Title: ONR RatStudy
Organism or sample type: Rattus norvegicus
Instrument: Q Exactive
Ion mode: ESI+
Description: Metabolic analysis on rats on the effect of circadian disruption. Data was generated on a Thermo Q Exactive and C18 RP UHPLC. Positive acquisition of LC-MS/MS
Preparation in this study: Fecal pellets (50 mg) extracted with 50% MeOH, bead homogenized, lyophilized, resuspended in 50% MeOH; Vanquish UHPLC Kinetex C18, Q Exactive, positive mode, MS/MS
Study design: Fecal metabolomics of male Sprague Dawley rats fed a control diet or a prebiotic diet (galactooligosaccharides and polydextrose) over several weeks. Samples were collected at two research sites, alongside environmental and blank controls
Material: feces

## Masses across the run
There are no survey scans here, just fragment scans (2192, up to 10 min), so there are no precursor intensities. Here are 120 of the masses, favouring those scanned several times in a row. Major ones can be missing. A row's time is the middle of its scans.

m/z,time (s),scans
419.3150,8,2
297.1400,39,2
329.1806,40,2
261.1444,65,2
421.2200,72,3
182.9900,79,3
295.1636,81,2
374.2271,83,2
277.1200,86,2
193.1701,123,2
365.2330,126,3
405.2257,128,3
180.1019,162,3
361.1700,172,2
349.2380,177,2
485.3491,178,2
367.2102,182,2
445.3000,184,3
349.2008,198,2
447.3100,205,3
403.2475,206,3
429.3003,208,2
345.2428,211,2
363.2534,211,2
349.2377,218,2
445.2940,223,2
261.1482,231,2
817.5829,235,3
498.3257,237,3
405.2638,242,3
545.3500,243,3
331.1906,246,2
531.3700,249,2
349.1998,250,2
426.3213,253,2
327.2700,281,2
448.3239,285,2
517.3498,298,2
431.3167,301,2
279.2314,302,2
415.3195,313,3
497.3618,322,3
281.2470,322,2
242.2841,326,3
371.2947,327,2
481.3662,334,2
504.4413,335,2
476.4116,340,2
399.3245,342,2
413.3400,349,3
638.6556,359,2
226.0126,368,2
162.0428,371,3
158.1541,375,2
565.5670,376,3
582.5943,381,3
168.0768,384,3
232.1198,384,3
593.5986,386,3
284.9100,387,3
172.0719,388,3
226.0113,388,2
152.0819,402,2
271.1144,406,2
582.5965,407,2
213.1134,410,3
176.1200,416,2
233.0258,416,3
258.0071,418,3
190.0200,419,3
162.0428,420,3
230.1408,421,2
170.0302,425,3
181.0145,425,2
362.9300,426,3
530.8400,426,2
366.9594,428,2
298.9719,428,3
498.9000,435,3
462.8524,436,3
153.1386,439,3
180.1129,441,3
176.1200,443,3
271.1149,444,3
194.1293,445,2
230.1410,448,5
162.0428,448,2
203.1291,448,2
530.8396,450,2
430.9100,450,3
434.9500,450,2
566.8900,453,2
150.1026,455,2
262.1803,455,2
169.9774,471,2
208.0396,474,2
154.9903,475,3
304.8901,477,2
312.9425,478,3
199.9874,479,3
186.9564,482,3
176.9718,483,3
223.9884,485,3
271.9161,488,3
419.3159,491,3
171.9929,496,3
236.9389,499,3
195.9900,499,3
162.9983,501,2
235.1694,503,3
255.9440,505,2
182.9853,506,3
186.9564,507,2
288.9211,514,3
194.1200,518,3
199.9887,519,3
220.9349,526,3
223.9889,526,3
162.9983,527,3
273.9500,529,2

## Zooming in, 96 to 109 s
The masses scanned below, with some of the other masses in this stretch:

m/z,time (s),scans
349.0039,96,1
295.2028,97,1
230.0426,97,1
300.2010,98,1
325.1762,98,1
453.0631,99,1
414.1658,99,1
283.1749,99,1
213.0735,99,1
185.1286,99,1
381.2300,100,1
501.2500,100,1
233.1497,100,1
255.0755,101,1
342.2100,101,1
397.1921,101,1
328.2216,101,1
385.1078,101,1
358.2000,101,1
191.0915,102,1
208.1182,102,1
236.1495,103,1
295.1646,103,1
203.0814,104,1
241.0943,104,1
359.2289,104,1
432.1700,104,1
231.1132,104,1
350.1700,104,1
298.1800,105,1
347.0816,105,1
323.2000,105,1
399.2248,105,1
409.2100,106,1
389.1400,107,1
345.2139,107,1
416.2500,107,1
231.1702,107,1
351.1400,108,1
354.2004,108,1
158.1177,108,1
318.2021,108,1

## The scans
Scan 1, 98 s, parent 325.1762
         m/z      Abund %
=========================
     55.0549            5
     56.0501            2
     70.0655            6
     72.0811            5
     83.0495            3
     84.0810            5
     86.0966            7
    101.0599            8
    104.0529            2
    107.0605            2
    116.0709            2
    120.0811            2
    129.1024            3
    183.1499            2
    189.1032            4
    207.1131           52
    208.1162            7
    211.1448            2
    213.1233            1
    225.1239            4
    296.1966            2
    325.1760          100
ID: Composition C16H25N2O5+; not identified further. This scan alone may not settle the call. Confidence 0.93.
Peaks: 325.1760: C16H25N2O5+ (precursor); 225.1239: C11H17N2O3+ loss of C5H8O2; 207.1131: C11H15N2O2+ loss of C5H10O3; 189.1032: C11H13N2O+ loss of C5H12O4; 183.1499: C10H19N2O+ loss of C6H6O4; 129.1024: C6H13N2O+ loss of C10H12O4; 120.0811: C8H10N+; 116.0709: C5H10NO2+; 107.0605: C6H7N2+; 101.0599: C5H9O2+; 86.0966: C5H12N+; 84.0810: C5H10N+; 83.0495: C5H7O+; 72.0811: C4H10N+; 70.0655: C4H8N+; 55.0549: C4H7+

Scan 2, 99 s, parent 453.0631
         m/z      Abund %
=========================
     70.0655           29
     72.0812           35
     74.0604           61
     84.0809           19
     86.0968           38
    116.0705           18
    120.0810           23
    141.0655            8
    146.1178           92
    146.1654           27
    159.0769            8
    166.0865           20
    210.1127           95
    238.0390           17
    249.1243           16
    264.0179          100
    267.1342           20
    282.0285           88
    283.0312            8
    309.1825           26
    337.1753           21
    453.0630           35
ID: Tentative formulas, best first: C15H21N2O10S2+, score 0.22; C13H18N4O12P+, score 0.08. Small ions: 146.1654 C7H20N3+, 141.0655 C6H9N2O2+, 120.0810 C8H10N+, 116.0705 C5H10NO2+, 86.0968 C5H12N+, 84.0809 C5H10N+, 74.0604 C3H8NO+, 72.0812 C4H10N+, 70.0655 C4H8N+. Commonly read as 120.0810 (phenylalanine immonium), 86.0968 (leucine or isoleucine immonium), 84.0809 (lysine or pipecolate immonium), though other structures fit.

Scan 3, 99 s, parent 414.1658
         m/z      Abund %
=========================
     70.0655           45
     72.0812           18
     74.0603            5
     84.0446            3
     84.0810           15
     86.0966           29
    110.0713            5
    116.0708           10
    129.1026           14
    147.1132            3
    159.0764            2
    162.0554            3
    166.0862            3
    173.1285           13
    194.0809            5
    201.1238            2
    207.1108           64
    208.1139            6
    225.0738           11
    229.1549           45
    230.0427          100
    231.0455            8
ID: Small ions: 116.0708 C5H10NO2+, 86.0966 C5H12N+, 84.0810 C5H10N+, 72.0812 C4H10N+, 70.0655 C4H8N+. Commonly read as 86.0966 (leucine or isoleucine immonium), 70.0655 (proline immonium), though other structures fit.

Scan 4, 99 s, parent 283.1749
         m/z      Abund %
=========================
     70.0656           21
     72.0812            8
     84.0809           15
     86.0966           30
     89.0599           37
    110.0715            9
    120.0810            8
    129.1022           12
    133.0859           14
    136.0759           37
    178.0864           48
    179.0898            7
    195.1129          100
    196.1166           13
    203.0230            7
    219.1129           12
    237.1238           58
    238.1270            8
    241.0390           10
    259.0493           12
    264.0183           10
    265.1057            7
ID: Small ions: 120.0810 C8H10N+, 89.0599 C4H9O2+, 86.0966 C5H12N+, 84.0809 C5H10N+, 72.0812 C4H10N+, 70.0656 C4H8N+. Commonly read as 89.0599 (polyethylene glycol unit), 86.0966 (leucine or isoleucine immonium), 84.0809 (lysine or pipecolate immonium), though other structures fit.

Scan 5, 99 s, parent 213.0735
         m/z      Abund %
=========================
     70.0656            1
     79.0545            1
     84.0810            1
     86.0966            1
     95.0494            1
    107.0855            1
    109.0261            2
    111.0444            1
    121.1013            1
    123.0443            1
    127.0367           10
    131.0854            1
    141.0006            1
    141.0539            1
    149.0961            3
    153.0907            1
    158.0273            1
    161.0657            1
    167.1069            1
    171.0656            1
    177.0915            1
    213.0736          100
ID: Small ions: 70.0656 C4H8N+.

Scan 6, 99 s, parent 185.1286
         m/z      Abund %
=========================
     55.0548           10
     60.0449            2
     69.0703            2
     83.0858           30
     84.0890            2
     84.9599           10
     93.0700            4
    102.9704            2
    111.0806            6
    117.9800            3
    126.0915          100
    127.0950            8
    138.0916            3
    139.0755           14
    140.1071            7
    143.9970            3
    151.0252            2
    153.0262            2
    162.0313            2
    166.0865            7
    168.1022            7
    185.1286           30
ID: C9H17N2O2+; most likely C9H16N2O2 as [M+H]+. No structure assigned. Confidence 0.74.
Peaks: 185.1286: C9H17N2O2+ (precursor); 168.1022: C9H14NO2+ loss of NH3; 140.1071: C8H14NO+ loss of CH3NO; 139.0755: C8H11O2+ loss of CH6N2; 126.0915: C7H12NO+ loss of C2H5NO; 111.0806: C7H11O+ loss of C2H6N2O; 93.0700: C7H9+ loss of C2H8N2O2; 83.0858: C6H11+ loss of C3H6N2O2; 55.0548: C4H7+ loss of C5H10N2O2

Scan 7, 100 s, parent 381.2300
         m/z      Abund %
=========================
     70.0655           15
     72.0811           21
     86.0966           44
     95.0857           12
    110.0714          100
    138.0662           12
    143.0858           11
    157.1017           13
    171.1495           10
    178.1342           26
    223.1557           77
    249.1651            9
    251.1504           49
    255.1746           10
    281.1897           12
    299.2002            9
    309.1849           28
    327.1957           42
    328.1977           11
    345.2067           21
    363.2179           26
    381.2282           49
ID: Tentative formulas, best first: C22H29N4O2+, score 0.11. Neutral losses: H2O to 363.2179. Small ions: 157.1017 C12H13+, 143.0858 C11H11+, 95.0857 C7H11+, 86.0966 C5H12N+, 72.0811 C4H10N+, 70.0655 C4H8N+. Commonly read as 86.0966 (leucine or isoleucine immonium), though other structures fit.

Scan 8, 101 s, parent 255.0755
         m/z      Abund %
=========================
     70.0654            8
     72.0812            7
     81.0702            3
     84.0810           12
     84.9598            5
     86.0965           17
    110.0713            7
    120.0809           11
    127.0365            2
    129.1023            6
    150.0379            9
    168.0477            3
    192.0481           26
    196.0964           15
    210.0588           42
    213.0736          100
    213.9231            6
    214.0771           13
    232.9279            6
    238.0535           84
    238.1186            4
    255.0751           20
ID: Small ions: 120.0809 C8H10N+, 86.0965 C5H12N+, 84.0810 C5H10N+, 72.0812 C4H10N+, 70.0654 C4H8N+. Commonly read as 86.0965 (leucine or isoleucine immonium), though other structures fit.

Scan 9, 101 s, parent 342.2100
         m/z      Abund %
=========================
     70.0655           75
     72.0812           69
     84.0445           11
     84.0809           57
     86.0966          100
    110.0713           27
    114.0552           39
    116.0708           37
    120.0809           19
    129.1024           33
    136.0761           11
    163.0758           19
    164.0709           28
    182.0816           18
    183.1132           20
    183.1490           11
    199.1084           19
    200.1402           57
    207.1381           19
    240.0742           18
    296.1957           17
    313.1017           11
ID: Tentative formulas, best first: C18H32NO3S+, score 0.50. The first would be C18H31NO3S as [M+H]+. Assuming C18H32NO3S+: assigned product ions: 207.1381 C13H19O2+, 182.0816 C9H12NO3+, 164.0709 C9H10NO2+, 163.0758 C10H11O2+, 136.0761 C8H10NO+, 120.0809 C8H10N+, 116.0708 C5H10NO2+, 114.0552 C5H8NO2+, 86.0966 C5H12N+, 84.0809 C5H10N+, 84.0445 C4H6NO+, 72.0812 C4H10N+, 70.0655 C4H8N+.

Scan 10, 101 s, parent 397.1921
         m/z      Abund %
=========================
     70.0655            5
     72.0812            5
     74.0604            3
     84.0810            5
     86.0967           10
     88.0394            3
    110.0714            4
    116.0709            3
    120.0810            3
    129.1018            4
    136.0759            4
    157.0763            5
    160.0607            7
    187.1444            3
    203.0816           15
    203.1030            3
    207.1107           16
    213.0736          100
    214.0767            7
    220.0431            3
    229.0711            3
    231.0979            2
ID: Small ions: 86.0967 C5H12N+, 70.0655 C4H8N+.

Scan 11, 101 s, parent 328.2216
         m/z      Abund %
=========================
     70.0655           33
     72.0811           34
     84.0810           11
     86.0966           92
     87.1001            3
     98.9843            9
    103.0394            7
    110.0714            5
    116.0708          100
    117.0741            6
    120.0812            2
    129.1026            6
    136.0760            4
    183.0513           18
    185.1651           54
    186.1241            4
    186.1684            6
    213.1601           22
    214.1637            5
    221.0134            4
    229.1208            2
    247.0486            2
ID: C16H30N3O4+; most likely C16H29N3O4 as [M+H]+. No structure assigned. Confidence 0.97. Likely class: Carboxylic acids and derivatives.
Structure candidates for C16H29N3O4 [M+H]+, most likely first: Ile-Val-Pro, CCC(C)C(N)C(=O)NC(C(=O)N1CCCC1C(=O)O)C(C)C (0.10); Val-Ile-Pro, CCC(C)C(NC(=O)C(N)C(C)C)C(=O)N1CCCC1C(=O)O (0.08); Leu-Val-Pro, CC(C)CC(N)C(=O)NC(C(=O)N1CCCC1C(=O)O)C(C)C (0.06); Val-Leu-Pro, CC(C)CC(NC(=O)C(N)C(C)C)C(=O)N1CCCC1C(=O)O (0.04); not listed (0.72)
Peaks: 213.1601: C11H21N2O2+ loss of C5H9NO2; 186.1241: C8H16N3O2+ loss of C8H14O2; 185.1651: C10H21N2O+ loss of C6H9NO3; 136.0760: C8H10NO+ loss of C8H20N2O3; 129.1026: C6H13N2O+ loss of C10H17NO3; 116.0708: C5H10NO2+; 110.0714: C5H8N3+; 103.0394: C4H7O3+; 86.0966: C5H12N+; 84.0810: C5H10N+; 72.0811: C4H10N+; 70.0655: C4H8N+

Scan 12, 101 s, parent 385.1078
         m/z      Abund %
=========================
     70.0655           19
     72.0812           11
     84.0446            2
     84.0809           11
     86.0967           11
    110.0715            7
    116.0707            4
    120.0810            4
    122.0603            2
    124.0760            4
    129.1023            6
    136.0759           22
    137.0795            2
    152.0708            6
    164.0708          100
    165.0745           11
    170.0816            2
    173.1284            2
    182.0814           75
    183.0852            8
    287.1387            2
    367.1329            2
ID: Small ions: 86.0967 C5H12N+, 84.0809 C5H10N+, 72.0812 C4H10N+, 70.0655 C4H8N+. Commonly read as 70.0655 (proline immonium), though other structures fit.

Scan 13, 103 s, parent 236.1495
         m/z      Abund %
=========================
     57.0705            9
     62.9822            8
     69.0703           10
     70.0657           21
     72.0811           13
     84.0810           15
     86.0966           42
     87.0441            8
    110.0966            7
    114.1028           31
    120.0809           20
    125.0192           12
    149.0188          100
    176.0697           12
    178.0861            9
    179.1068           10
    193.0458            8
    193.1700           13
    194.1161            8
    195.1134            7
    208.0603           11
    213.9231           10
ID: Small ions: 87.0441 C4H7O2+, 86.0966 C5H12N+, 84.0810 C5H10N+, 72.0811 C4H10N+, 70.0657 C4H8N+, 69.0703 C5H9+, 57.0705 C4H9+. Commonly read as 86.0966 (leucine or isoleucine immonium), 84.0810 (lysine or pipecolate immonium), 70.0657 (proline immonium), though other structures fit.

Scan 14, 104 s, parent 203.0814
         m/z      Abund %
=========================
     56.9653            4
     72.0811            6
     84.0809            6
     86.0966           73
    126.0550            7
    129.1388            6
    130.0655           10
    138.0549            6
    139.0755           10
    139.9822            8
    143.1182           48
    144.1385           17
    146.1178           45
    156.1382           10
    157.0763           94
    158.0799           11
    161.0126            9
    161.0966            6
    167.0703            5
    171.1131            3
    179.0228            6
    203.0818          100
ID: C11H11N2O2+; most likely C11H10N2O2 as [M+H]+. No structure assigned.

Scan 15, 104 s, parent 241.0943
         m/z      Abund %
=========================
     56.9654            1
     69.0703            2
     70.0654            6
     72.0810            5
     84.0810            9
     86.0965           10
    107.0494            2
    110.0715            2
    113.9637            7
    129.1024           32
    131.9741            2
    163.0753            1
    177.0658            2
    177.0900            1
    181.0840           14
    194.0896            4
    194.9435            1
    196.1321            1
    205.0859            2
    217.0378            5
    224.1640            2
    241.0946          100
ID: Ion formula probably C12H14N2NaO2+. Another ion of the same compound would help confirm this.

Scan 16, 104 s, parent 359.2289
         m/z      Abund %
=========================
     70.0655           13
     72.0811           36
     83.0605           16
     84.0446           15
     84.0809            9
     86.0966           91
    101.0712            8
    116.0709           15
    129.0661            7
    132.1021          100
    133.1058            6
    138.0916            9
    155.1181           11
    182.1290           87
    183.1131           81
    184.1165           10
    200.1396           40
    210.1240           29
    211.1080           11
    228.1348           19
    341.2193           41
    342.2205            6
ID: [M+H]+ of C16H30N4O5; a weak lead is Gln-Val-Leu, CC(C)CC(NC(=O)C(NC(=O)C(N)CCC(N)=O)C(C)C)C(=O)O or something close to it. Confidence 0.52.
Structure candidates for C16H30N4O5 [M+H]+, most likely first: Gln-Val-Leu, CC(C)CC(NC(=O)C(NC(=O)C(N)CCC(N)=O)C(C)C)C(=O)O (0.33); Gln-Val-Ile, CCC(C)C(NC(=O)C(NC(=O)C(N)CCC(N)=O)C(C)C)C(=O)O (0.12); not listed (0.55)
Peaks: 341.2193: C16H29N4O4+ loss of H2O; 228.1348: C10H18N3O3+ loss of C6H13NO2; 211.1080: C10H15N2O3+ loss of C6H16N2O2; 210.1240: C10H16N3O2+ loss of C6H15NO3; 200.1396: C9H18N3O2+ loss of C7H13NO3; 183.1131: C9H15N2O2+ loss of C7H16N2O3; 182.1290: C9H16N3O+ loss of C7H15NO4; 155.1181: C8H15N2O+; 138.0916: C8H12NO+; 132.1021: C6H14NO2+; 129.0661: C5H9N2O2+; 116.0709: C5H10NO2+; 101.0712: C4H9N2O+; 86.0966: C5H12N+; 84.0809: C5H10N+; 84.0446: C4H6NO+; 83.0605: C4H7N2+; 72.0811: C4H10N+; 70.0655: C4H8N+

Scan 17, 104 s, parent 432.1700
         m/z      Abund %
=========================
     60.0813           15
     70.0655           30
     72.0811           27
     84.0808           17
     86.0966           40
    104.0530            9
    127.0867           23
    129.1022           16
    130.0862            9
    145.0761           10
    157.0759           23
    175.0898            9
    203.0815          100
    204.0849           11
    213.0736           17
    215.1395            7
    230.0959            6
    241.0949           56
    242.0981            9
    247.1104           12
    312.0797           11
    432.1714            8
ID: Tentative formulas, best first: C20H26N5O4S+, score 0.14. Small ions: 157.0759 C10H9N2+, 145.0761 C9H9N2+, 86.0966 C5H12N+, 84.0808 C5H10N+, 72.0811 C4H10N+, 70.0655 C4H8N+, 60.0813 C3H10N+. Commonly read as 86.0966 (leucine or isoleucine immonium), 84.0808 (lysine or pipecolate immonium), 70.0655 (proline immonium), though other structures fit.

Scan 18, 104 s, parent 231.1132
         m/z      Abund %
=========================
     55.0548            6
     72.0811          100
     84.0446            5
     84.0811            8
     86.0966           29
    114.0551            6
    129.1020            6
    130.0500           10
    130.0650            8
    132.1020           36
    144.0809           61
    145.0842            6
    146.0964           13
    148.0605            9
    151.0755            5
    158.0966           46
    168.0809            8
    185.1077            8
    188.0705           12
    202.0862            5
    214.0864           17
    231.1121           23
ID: [M+H]+ of C13H14N2O2; best candidate, uncertain: Tetrahydroharman-3-carboxylic acid, CC1NC(C(=O)O)Cc2c1[nH]c1ccccc21. Confidence 0.66.
Structure candidates for C13H14N2O2 [M+H]+, most likely first: Tetrahydroharman-3-carboxylic acid, CC1NC(C(=O)O)Cc2c1[nH]c1ccccc21 (0.66); CC1NCC(C(=O)O)c2c1[nH]c1ccccc21 (0.04); CC1c2c([nH]c3ccccc23)CNC1C(=O)O (0.03); CC1(C(=O)O)NCCc2c1[nH]c1ccccc21 (0.03); not listed (0.24)
Peaks: 231.1121: C13H15N2O2+ (precursor); 214.0864: C13H12NO2+ loss of NH3; 202.0862: C12H12NO2+ loss of CH3N; 188.0705: C11H10NO2+ loss of C2H5N; 185.1077: C12H13N2+ loss of CH2O2; 168.0809: C12H10N+ loss of CH5NO2; 158.0966: C11H12N+ loss of C2H3NO2; 151.0755: C9H11O2+ loss of C4H4N2; 146.0964: C10H12N+ loss of C3H3NO2; 144.0809: C10H10N+ loss of C3H5NO2; 130.0650: C9H8N+ loss of C4H7NO2; 114.0551: C5H8NO2+ loss of C8H7N; 84.0811: C5H10N+ loss of C8H5NO2; 84.0446: C4H6NO+ loss of C9H9NO; 72.0811: C4H10N+ loss of C9H5NO2; 55.0548: C4H7+ loss of C9H8N2O2

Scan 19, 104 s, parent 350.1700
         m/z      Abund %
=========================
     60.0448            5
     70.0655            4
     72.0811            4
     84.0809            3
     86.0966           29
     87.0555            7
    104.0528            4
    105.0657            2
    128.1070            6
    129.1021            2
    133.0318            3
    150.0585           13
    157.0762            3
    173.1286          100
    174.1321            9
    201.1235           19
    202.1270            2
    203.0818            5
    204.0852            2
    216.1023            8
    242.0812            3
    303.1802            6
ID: Small ions: 87.0555 C3H7N2O+, 86.0966 C5H12N+, 60.0448 C2H6NO+. Commonly read as 86.0966 (leucine or isoleucine immonium), though other structures fit.

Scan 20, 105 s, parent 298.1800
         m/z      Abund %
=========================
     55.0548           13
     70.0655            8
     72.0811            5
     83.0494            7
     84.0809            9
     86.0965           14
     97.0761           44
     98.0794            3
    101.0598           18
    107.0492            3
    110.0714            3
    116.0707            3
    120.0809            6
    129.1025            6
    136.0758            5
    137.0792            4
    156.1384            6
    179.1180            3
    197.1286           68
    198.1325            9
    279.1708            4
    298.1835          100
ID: Small ions: 120.0809 C8H10N+, 97.0761 C5H9N2+, 86.0965 C5H12N+, 84.0809 C5H10N+, 72.0811 C4H10N+, 70.0655 C4H8N+, 55.0548 C4H7+. Commonly read as 86.0965 (leucine or isoleucine immonium), though other structures fit.

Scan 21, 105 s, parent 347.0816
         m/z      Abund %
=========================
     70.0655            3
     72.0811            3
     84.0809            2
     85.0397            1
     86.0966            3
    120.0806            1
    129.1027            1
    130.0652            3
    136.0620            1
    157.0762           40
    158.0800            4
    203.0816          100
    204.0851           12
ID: Tentative formulas, best first: C15H15N4O4S+, score 0.33.

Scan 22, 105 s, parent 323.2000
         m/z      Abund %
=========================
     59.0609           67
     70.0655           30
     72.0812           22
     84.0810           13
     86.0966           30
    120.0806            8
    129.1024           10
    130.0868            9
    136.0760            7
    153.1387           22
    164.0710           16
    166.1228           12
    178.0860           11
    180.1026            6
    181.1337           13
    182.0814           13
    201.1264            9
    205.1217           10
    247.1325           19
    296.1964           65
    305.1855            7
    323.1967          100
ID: Small ions: 153.1387 C9H17N2+, 130.0868 C6H12NO2+, 120.0806 C8H10N+, 86.0966 C5H12N+, 84.0810 C5H10N+, 72.0812 C4H10N+, 70.0655 C4H8N+, 59.0609 C2H7N2+. Commonly read as 86.0966 (leucine or isoleucine immonium), 84.0810 (lysine or pipecolate immonium), 70.0655 (proline immonium), though other structures fit.

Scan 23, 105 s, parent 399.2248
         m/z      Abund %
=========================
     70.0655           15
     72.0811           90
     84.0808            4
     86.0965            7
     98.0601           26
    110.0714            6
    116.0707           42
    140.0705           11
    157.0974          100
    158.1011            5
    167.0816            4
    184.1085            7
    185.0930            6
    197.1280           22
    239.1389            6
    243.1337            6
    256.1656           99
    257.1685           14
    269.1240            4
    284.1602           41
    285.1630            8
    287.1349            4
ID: C18H31N4O6+; most likely C18H30N4O6 as [M+H]+. No structure assigned. Confidence 0.84.
Peaks: 287.1349: C11H19N4O5+ loss of C7H12O; 284.1602: C13H22N3O4+ loss of C5H9NO2; 256.1656: C12H22N3O3+ loss of C6H9NO3; 243.1337: C11H19N2O4+ loss of C7H12N2O2; 239.1389: C12H19N2O3+ loss of C6H12N2O3; 197.1280: C10H17N2O2+; 185.0930: C8H13N2O3+; 184.1085: C8H14N3O2+; 167.0816: C8H11N2O2+; 157.0974: C7H13N2O2+; 140.0705: C7H10NO2+; 116.0707: C5H10NO2+; 110.0714: C5H8N3+; 98.0601: C5H8NO+; 86.0965: C5H12N+; 84.0808: C5H10N+; 72.0811: C4H10N+; 70.0655: C4H8N+

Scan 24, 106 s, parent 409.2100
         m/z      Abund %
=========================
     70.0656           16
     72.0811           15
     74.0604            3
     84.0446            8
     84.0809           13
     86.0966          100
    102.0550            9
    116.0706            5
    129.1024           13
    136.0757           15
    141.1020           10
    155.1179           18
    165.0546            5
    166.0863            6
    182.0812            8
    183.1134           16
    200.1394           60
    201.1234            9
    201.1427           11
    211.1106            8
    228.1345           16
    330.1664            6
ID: [M+H]+ of C19H28N4O6; a weak lead is Asn-Ile-Tyr, CCC(C)C(NC(=O)C(N)CC(N)=O)C(=O)NC(Cc1ccc(O)cc1)C(=O)O or something close to it. Confidence 0.52. Likely class: Polypeptides.
Structure candidates for C19H28N4O6 [M+H]+, most likely first: Asn-Ile-Tyr, CCC(C)C(NC(=O)C(N)CC(N)=O)C(=O)NC(Cc1ccc(O)cc1)C(=O)O (0.18); Asn-Leu-Tyr, CC(C)CC(NC(=O)C(N)CC(N)=O)C(=O)NC(Cc1ccc(O)cc1)C(=O)O (0.04); Ile-Asn-Tyr, CCC(C)C(N)C(=O)NC(CC(N)=O)C(=O)NC(Cc1ccc(O)cc1)C(=O)O (0.04); not listed (0.74)
Peaks: 330.1664: C14H24N3O6+ loss of C5H5N; 228.1345: C10H18N3O3+ loss of C9H11NO3; 201.1234: C9H17N2O3+; 200.1394: C9H18N3O2+; 183.1134: C9H15N2O2+; 182.0812: C9H12NO3+; 166.0863: C9H12NO2+; 165.0546: C9H9O3+; 155.1179: C8H15N2O+; 141.1020: C7H13N2O+; 136.0757: C8H10NO+; 129.1024: C6H13N2O+; 116.0706: C5H10NO2+; 102.0550: C4H8NO2+; 86.0966: C5H12N+; 84.0809: C5H10N+; 84.0446: C4H6NO+; 72.0811: C4H10N+; 70.0656: C4H8N+

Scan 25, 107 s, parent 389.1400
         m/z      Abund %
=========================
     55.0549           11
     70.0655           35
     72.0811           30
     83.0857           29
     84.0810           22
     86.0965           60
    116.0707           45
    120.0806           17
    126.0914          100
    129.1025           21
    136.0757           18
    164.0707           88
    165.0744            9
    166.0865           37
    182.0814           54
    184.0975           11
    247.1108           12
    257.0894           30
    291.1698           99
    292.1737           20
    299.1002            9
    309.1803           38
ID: Small ions: 120.0806 C8H10N+, 116.0707 C5H10NO2+, 86.0965 C5H12N+, 84.0810 C5H10N+, 83.0857 C6H11+, 72.0811 C4H10N+, 70.0655 C4H8N+, 55.0549 C4H7+. Commonly read as 120.0806 (phenylalanine immonium), 86.0965 (leucine or isoleucine immonium), 84.0810 (lysine or pipecolate immonium), though other structures fit.

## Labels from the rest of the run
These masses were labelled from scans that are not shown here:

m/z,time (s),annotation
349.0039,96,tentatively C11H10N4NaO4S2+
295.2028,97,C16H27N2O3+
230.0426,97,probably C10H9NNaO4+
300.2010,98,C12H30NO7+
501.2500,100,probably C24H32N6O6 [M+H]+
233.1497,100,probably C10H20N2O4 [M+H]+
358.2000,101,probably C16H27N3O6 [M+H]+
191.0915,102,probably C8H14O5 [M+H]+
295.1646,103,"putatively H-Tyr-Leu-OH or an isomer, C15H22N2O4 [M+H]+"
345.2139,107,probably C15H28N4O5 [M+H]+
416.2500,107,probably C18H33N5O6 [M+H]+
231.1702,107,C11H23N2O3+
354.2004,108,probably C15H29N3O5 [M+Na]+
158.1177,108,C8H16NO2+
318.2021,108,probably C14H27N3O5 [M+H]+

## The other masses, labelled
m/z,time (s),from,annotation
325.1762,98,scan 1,probably C16H25N2O5+
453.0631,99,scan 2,unknown
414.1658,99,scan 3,unknown
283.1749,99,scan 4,unknown
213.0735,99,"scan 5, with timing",probably [M+Na]+ of the molecule that gives 191.0915 (C8H14O5)
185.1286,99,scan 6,probably C9H16N2O2 [M+H]+
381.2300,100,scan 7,unknown
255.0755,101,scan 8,unknown
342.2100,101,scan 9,unknown
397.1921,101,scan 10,unknown
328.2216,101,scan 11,probably C16H29N3O4 [M+H]+
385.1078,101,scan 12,unknown
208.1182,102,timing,probably [M+NH4]+ of the molecule that gives 191.0915 (C8H14O5)
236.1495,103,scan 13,unknown
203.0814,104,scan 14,probably C11H10N2O2 [M+H]+
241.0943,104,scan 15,tentatively C12H14N2NaO2+
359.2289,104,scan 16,"tentatively Gln-Val-Leu or an isomer, C16H30N4O5 [M+H]+"
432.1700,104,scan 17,unknown
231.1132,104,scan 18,"tentatively Tetrahydroharman-3-carboxylic acid, C13H14N2O2 [M+H]+"
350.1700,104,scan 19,unknown
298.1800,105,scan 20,unknown
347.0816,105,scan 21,unknown
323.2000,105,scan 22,unknown
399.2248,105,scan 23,probably C18H30N4O6 [M+H]+
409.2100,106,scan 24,"tentatively Asn-Ile-Tyr or an isomer, C19H28N4O6 [M+H]+"
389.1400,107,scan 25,unknown
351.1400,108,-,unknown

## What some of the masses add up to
- At 102 s, 3 masses probably come from one molecule, C8H14O5: 191.0915 [M+H]+, 213.0735 [M+Na]+ and 208.1182 [M+NH4]+.